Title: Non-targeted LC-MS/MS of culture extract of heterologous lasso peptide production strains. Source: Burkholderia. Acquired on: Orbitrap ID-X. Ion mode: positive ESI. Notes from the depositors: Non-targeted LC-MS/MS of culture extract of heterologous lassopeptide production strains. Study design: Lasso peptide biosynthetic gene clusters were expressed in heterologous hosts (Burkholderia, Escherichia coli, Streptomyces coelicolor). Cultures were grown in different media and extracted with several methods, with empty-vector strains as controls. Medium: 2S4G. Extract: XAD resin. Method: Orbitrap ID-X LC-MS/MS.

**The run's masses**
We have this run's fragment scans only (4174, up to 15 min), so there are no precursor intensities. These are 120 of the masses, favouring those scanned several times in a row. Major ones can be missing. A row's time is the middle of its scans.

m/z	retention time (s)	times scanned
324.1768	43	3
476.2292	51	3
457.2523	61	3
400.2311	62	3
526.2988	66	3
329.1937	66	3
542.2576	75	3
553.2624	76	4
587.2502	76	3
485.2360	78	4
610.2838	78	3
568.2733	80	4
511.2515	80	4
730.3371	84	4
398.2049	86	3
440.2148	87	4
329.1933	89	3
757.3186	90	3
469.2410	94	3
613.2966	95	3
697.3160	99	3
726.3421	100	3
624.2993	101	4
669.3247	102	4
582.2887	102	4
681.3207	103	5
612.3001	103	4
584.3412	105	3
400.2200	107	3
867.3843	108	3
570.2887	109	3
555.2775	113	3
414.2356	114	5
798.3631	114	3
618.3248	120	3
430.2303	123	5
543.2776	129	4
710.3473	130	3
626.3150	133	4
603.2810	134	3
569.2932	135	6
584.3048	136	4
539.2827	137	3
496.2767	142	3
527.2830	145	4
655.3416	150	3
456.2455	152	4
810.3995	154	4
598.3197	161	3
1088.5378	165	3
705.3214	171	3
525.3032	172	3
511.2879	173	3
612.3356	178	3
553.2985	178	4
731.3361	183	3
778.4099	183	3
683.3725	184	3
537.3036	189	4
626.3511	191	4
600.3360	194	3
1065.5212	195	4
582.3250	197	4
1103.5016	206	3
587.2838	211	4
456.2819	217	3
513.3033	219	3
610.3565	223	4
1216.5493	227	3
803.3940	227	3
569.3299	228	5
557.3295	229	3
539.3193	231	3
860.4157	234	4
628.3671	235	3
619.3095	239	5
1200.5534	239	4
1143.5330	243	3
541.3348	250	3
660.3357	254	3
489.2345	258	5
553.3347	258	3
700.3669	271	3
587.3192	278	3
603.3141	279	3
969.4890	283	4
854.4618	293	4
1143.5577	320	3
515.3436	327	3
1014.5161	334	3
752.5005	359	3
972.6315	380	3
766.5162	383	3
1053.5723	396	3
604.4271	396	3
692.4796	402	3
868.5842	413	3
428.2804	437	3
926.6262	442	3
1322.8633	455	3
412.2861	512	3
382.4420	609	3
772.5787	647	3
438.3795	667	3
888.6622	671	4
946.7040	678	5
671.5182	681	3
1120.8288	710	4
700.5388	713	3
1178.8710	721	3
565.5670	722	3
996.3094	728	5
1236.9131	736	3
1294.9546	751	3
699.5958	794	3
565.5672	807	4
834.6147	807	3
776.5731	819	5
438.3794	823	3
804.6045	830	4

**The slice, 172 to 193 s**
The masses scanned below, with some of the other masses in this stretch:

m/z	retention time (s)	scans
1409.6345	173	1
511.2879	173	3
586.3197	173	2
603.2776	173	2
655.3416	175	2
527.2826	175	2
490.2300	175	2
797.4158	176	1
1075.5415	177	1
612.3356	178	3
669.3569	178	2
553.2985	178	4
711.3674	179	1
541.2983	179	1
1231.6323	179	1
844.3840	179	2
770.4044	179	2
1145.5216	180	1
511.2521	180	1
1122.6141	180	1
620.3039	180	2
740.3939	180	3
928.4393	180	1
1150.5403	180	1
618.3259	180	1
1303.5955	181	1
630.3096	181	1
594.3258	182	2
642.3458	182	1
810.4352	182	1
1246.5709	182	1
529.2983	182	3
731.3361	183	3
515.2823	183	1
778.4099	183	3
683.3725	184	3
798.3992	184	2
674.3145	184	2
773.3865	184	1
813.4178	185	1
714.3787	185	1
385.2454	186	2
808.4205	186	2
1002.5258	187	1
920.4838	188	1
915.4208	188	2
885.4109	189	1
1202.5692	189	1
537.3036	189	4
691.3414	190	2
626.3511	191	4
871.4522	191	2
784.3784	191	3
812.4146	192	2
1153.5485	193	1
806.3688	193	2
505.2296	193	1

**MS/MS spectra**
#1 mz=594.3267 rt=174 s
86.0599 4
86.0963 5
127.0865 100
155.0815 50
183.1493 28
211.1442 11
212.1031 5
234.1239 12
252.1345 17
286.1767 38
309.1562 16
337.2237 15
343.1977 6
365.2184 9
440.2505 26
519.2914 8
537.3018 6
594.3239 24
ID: Ion C27H44N7O8+, likely [M+H]+ of C27H43N7O8; structure open. Estimated probability 0.98. Class: Polypeptides.
Peaks:
m/z 594.3239 C27H44N7O8+ precursor
m/z 537.3018 C25H41N6O7+
m/z 519.2914 C25H39N6O6+
m/z 440.2505 C20H34N5O6+
m/z 343.1977 C15H27N4O5+
m/z 309.1562 C14H21N4O4+
m/z 252.1345 C12H18N3O3+
m/z 234.1239 C12H16N3O2+
m/z 212.1031 C9H14N3O3+
m/z 211.1442 C11H19N2O2+
m/z 183.1493 C10H19N2O+
m/z 86.0963 C5H12N+
m/z 86.0599 C4H8NO+
Chance of each structure for C27H43N7O8 [M+H]+:
CC(C)CC(NC(=O)C1CCCN1C(=O)CNC(=O)C1CCCN1C(=O)C1CCCN1C(=O)CN)C(=O)NCC(=O)O (in silico) 0.13
not listed 0.87

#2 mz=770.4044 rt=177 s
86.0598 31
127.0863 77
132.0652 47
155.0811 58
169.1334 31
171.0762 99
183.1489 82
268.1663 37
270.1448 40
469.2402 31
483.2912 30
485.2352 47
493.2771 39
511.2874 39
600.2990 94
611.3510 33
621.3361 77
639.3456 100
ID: Fragments with one fitting formula: 171.0762 C7H11N2O3+, 169.1334 C9H17N2O+, 132.0652 C5H10NO3+, 86.0598 C4H8NO+.

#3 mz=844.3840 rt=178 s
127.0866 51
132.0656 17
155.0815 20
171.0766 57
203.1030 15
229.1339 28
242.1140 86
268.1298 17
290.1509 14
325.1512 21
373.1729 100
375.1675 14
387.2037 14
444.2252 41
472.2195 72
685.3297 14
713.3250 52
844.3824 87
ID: Fragments with one fitting formula: 171.0766 C7H11N2O3+, 132.0656 C5H10NO3+.

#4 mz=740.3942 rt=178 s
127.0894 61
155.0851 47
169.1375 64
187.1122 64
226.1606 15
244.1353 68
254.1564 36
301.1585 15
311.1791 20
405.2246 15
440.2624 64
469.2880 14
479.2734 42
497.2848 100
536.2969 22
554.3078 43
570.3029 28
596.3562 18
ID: Unassigned.

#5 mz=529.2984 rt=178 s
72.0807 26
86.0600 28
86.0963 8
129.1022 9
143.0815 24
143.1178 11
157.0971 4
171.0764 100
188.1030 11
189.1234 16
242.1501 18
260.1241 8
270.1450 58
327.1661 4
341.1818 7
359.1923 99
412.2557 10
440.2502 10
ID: Ion C23H41N6O8+, likely [M+H]+ of C23H40N6O8; structure open. Estimated probability 0.89. Class: Carboxylic acids and derivatives.
Peaks:
m/z 440.2502 C20H34N5O6+
m/z 412.2557 C19H34N5O5+
m/z 359.1923 C15H27N4O6+
m/z 341.1818 C15H25N4O5+
m/z 327.1661 C14H23N4O5+
m/z 270.1450 C12H20N3O4+
m/z 260.1241 C10H18N3O5+
m/z 242.1501 C11H20N3O3+
m/z 189.1234 C8H17N2O3+
m/z 188.1030 C7H14N3O3+
m/z 171.0764 C7H11N2O3+
m/z 157.0971 C7H13N2O2+
m/z 143.1178 C7H15N2O+
m/z 143.0815 C6H11N2O2+
m/z 129.1022 C6H13N2O+
m/z 86.0963 C5H12N+
m/z 86.0600 C4H8NO+
m/z 72.0807 C4H10N+

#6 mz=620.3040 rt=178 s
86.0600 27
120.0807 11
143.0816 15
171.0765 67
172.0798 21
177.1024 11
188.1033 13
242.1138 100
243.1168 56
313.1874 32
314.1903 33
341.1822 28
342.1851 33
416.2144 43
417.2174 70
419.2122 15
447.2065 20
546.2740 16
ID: Best ion formula, uncertain: C28H42N7O9+. Another ion of the same compound would help confirm this. Estimated probability 0.85.
Peaks:
m/z 447.2065 C16H29N7O8+•
m/z 416.2144 C17H30N5O7+
m/z 314.1903 C23H24N+
m/z 313.1874 C14H25N4O4+
m/z 243.1168 C19H15+
m/z 242.1138 C10H16N3O4+
m/z 188.1033 C7H14N3O3+
m/z 177.1024 C10H13N2O+
m/z 171.0765 C7H11N2O3+
m/z 143.0816 C6H11N2O2+
m/z 120.0807 C8H10N+
m/z 86.0600 C4H8NO+

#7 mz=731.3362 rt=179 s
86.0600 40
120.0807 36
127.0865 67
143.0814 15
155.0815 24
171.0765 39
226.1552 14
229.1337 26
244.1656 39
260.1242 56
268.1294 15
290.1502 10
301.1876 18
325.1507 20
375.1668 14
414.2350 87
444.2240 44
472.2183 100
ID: Fragments with one fitting formula: 171.0765 C7H11N2O3+, 143.0814 C6H11N2O2+, 120.0807 C8H10N+, 86.0600 C4H8NO+. Commonly read as 120.0807 (phenylalanine immonium), though other structures fit.

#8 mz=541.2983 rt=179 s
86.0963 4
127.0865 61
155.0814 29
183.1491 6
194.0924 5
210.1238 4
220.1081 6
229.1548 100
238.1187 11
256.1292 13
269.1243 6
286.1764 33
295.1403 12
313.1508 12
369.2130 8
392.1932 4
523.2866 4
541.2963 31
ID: Ion C24H41N6O8+, likely [M+H]+ of C24H40N6O8; structure open. Estimated probability 0.99. Class: Polypeptides.
Peaks:
m/z 541.2963 C24H41N6O8+ precursor
m/z 523.2866 C24H39N6O7+
m/z 369.2130 C17H29N4O5+
m/z 313.1508 C13H21N4O5+
m/z 295.1403 C13H19N4O4+
m/z 286.1764 C13H24N3O4+
m/z 256.1292 C11H18N3O4+
m/z 238.1187 C11H16N3O3+
m/z 229.1548 C11H21N2O3+
m/z 220.1081 C11H14N3O2+
m/z 210.1238 C10H16N3O2+
m/z 194.0924 C9H12N3O2+
m/z 183.1491 C10H19N2O+

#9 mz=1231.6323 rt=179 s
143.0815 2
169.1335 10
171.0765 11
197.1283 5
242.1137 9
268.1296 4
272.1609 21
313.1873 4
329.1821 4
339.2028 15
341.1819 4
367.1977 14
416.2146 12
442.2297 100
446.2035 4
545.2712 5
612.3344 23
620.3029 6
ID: Fragments with one fitting formula: 171.0765 C7H11N2O3+, 169.1335 C9H17N2O+.

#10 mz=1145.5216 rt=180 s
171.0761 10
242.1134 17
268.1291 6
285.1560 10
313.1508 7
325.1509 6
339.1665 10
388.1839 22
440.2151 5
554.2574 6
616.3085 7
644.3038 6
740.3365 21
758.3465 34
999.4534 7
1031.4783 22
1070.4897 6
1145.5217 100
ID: Mass differences fit C2H5NO2 to 1070.4897. Fragments with one fitting formula: 171.0761 C7H11N2O3+.

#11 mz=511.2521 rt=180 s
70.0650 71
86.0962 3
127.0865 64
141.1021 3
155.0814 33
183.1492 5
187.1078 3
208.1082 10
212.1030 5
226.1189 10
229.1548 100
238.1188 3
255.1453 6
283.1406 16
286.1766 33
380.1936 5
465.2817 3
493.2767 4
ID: Best ion formula, uncertain: C22H35N6O8+. Estimated probability 0.58.
Peaks:
m/z 380.1936 C17H26N5O5+
m/z 286.1766 C13H24N3O4+
m/z 283.1406 C12H19N4O4+
m/z 255.1453 C11H19N4O3+
m/z 229.1548 C11H21N2O3+
m/z 226.1189 C10H16N3O3+
m/z 212.1030 C9H14N3O3+
m/z 208.1082 C10H14N3O2+
m/z 183.1492 C10H19N2O+
m/z 70.0650 C4H8N+

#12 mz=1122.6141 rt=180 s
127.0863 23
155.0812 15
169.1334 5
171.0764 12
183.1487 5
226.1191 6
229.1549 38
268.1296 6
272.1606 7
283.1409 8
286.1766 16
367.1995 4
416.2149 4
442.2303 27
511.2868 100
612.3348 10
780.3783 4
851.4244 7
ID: Ion C50H84N13O16+, likely [2M+NH4]+ of C25H40N6O8; structure open. Estimated probability 0.92. Class: Polypeptides. Another ion of the same compound would help confirm this.
Peaks:
m/z 367.1995 C18H23N8O+
m/z 272.1606 C12H22N3O4+
m/z 229.1549 C11H21N2O3+
m/z 226.1191 C10H16N3O3+
m/z 183.1487 C10H19N2O+
m/z 171.0764 C7H11N2O3+
m/z 169.1334 C9H17N2O+

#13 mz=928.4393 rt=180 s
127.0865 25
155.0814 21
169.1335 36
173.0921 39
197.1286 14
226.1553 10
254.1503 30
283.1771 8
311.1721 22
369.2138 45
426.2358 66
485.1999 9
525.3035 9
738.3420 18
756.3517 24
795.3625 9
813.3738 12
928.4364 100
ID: Fragments with one fitting formula: 173.0921 C7H13N2O3+, 169.1335 C9H17N2O+.

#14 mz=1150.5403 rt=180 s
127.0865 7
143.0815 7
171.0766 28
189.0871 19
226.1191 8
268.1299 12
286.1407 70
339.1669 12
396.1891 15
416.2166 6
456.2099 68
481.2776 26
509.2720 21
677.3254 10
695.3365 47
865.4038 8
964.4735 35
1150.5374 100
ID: Fragments with one fitting formula: 171.0766 C7H11N2O3+, 143.0815 C6H11N2O2+.

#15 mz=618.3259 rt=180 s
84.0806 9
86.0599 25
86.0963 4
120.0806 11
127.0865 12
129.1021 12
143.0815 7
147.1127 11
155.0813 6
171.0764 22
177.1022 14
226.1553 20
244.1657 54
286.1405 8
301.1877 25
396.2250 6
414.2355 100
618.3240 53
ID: Likely NCCCCC(NC(=O)C1CCCN1C(=O)CNC(=O)C1CC(O)CN1C(=O)C(Cc1ccccc1)NC(=O)CN)C(=O)O or a close isomer (C29H43N7O8, [M+H]+). Estimated probability 0.75. Class: Carboxylic acids and derivatives.
Peaks:
m/z 618.3240 C29H44N7O8+ precursor
m/z 414.2355 C18H32N5O6+
m/z 396.2250 C18H30N5O5+
m/z 301.1877 C13H25N4O4+
m/z 244.1657 C11H22N3O3+
m/z 226.1553 C11H20N3O2+
m/z 177.1022 C10H13N2O+
m/z 171.0764 C7H11N2O3+
m/z 147.1127 C6H15N2O2+
m/z 143.0815 C6H11N2O2+
m/z 129.1021 C6H13N2O+
m/z 120.0806 C8H10N+
m/z 86.0963 C5H12N+
m/z 86.0599 C4H8NO+
m/z 84.0806 C5H10N+

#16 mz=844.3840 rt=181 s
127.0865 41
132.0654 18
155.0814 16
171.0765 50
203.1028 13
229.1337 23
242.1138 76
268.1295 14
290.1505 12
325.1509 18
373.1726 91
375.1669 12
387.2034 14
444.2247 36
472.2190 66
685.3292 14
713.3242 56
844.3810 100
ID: Fragments with one fitting formula: 171.0765 C7H11N2O3+, 132.0654 C5H10NO3+.

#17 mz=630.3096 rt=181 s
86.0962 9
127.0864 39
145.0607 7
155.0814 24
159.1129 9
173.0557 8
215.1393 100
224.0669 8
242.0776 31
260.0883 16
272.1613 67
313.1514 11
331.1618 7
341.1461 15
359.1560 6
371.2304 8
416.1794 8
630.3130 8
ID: Ion C26H44N7O11+, likely [M+H]+ of C26H43N7O11; structure open. Estimated probability 0.95. Class: Polypeptides.
Peaks:
m/z 630.3130 C26H44N7O11+ precursor
m/z 341.1461 C14H21N4O6+
m/z 331.1618 C13H23N4O6+
m/z 313.1514 C13H21N4O5+
m/z 224.0669 C9H10N3O4+
m/z 215.1393 C10H19N2O3+
m/z 173.0557 C6H9N2O4+
m/z 159.1129 C7H15N2O2+
m/z 145.0607 C5H9N2O3+
m/z 86.0962 C5H12N+

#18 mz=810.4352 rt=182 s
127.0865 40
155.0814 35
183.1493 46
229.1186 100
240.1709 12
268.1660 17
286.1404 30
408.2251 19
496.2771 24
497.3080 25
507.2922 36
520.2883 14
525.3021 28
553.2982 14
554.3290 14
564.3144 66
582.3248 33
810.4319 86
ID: Not annotated.

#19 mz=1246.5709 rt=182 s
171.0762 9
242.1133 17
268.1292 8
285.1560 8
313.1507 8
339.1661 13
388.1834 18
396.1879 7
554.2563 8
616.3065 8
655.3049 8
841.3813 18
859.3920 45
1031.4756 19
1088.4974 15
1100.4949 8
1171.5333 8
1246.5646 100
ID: Fragments with one fitting formula: 171.0762 C7H11N2O3+.

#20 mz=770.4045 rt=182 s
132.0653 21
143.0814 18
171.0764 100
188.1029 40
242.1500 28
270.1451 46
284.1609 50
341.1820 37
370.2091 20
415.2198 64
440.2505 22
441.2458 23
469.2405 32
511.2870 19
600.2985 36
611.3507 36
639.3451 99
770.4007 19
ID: Fragments with one fitting formula: 171.0764 C7H11N2O3+, 143.0814 C6H11N2O2+, 132.0653 C5H10NO3+.

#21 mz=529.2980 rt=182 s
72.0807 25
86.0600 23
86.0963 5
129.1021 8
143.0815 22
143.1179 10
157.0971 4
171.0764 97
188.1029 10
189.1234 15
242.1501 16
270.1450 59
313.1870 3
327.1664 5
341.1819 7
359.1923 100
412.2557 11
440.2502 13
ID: Ion C23H41N6O8+, likely [M+H]+ of C23H40N6O8; structure open. Estimated probability 0.89.
Peaks:
m/z 440.2502 C20H34N5O6+
m/z 412.2557 C19H34N5O5+
m/z 359.1923 C15H27N4O6+
m/z 341.1819 C15H25N4O5+
m/z 327.1664 C14H23N4O5+
m/z 270.1450 C12H20N3O4+
m/z 242.1501 C11H20N3O3+
m/z 189.1234 C8H17N2O3+
m/z 188.1029 C7H14N3O3+
m/z 171.0764 C7H11N2O3+
m/z 157.0971 C7H13N2O2+
m/z 143.1179 C7H15N2O+
m/z 143.0815 C6H11N2O2+
m/z 129.1021 C6H13N2O+
m/z 86.0963 C5H12N+
m/z 86.0600 C4H8NO+
m/z 72.0807 C4H10N+

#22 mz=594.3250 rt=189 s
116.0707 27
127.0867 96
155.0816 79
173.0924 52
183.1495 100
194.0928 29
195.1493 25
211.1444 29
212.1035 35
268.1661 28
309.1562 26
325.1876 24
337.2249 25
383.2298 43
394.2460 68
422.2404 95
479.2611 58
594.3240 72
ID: Ion C27H44N7O8+, likely [M+H]+ of C27H43N7O8; structure open. Estimated probability 0.99. Class: Polypeptides.
Peaks:
m/z 594.3240 C27H44N7O8+ precursor
m/z 479.2611 C22H35N6O6+
m/z 422.2404 C20H32N5O5+
m/z 394.2460 C19H32N5O4+
m/z 383.2298 C18H31N4O5+
m/z 325.1876 C15H25N4O4+
m/z 309.1562 C14H21N4O4+
m/z 268.1661 C13H22N3O3+
m/z 212.1035 C9H14N3O3+
m/z 211.1444 C11H19N2O2+
m/z 195.1493 C11H19N2O+
m/z 194.0928 C9H12N3O2+
m/z 183.1495 C10H19N2O+
m/z 173.0924 C7H13N2O3+
m/z 116.0707 C5H10NO2+

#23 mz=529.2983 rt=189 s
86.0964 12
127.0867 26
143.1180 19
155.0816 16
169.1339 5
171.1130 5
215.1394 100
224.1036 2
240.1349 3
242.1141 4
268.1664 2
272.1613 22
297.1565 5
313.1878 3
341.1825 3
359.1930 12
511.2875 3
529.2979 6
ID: Ion C23H41N6O8+, likely [M+H]+ of C23H40N6O8; structure open. Estimated probability 0.99. Class: Polypeptides.
Peaks:
m/z 529.2979 C23H41N6O8+ precursor
m/z 359.1930 C15H27N4O6+
m/z 297.1565 C13H21N4O4+
m/z 272.1613 C12H22N3O4+
m/z 215.1394 C10H19N2O3+
m/z 171.1130 C8H15N2O2+
m/z 169.1339 C9H17N2O+
m/z 143.1180 C7H15N2O+
m/z 86.0964 C5H12N+

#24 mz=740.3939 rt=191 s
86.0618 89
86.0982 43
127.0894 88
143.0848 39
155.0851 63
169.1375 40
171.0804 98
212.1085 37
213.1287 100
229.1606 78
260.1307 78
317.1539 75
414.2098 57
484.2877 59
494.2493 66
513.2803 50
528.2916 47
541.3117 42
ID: No confident match or formula.

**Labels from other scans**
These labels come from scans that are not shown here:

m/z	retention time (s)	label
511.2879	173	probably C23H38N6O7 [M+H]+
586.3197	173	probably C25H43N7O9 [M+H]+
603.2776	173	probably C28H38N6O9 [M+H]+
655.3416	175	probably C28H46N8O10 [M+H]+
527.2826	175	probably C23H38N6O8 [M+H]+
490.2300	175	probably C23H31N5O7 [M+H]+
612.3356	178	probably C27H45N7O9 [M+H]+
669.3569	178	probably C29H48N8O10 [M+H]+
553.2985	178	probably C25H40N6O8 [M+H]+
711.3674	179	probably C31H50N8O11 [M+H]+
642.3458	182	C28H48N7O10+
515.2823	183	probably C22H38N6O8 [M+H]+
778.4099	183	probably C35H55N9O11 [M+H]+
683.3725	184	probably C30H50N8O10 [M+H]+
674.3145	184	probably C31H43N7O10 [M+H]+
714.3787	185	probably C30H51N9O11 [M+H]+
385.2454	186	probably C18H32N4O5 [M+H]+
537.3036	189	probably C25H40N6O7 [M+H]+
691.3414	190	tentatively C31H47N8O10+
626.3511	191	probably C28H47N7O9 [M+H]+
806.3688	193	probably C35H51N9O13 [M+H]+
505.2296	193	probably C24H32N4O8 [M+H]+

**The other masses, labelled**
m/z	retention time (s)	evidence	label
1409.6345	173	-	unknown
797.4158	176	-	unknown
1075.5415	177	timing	probably [2M+Na]+ of the molecule that gives 527.2826 (C23H38N6O8)
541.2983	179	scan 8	probably C24H40N6O8 [M+H]+
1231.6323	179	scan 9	unknown
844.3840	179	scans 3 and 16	unknown
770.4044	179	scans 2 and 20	unknown
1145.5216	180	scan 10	unknown
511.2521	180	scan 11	tentatively C22H35N6O8+
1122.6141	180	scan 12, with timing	probably [2M+NH4]+ of the molecule that gives 553.2985 (C25H40N6O8)
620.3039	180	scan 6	tentatively C28H42N7O9+
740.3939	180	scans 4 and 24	unknown
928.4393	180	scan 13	unknown
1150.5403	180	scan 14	unknown
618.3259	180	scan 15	likely NCCCCC(NC(=O)C1CCCN1C(=O)CNC(=O)C1CC(O)CN1C(=O)C(Cc1ccccc1)NC(=O)CN)C(=O)O or an isomer, C29H43N7O8 [M+H]+
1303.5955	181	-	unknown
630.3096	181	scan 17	probably C26H43N7O11 [M+H]+
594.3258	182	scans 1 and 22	probably C27H43N7O8 [M+H]+
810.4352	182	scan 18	unknown
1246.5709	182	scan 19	unknown
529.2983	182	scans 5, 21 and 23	probably C23H40N6O8 [M+H]+
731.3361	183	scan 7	unknown
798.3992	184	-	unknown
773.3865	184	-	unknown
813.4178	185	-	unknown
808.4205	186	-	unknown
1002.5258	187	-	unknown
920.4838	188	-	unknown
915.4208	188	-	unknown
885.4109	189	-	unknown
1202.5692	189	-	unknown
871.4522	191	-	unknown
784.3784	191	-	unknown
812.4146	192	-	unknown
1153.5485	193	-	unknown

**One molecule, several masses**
- At 175 s, 2 masses probably come from one molecule, C23H38N6O8: 527.2826 [M+H]+ and 1075.5415 [2M+Na]+.
- At 178 s, 2 masses probably come from one molecule, C25H40N6O8: 553.2985 [M+H]+ and 1122.6141 [2M+NH4]+.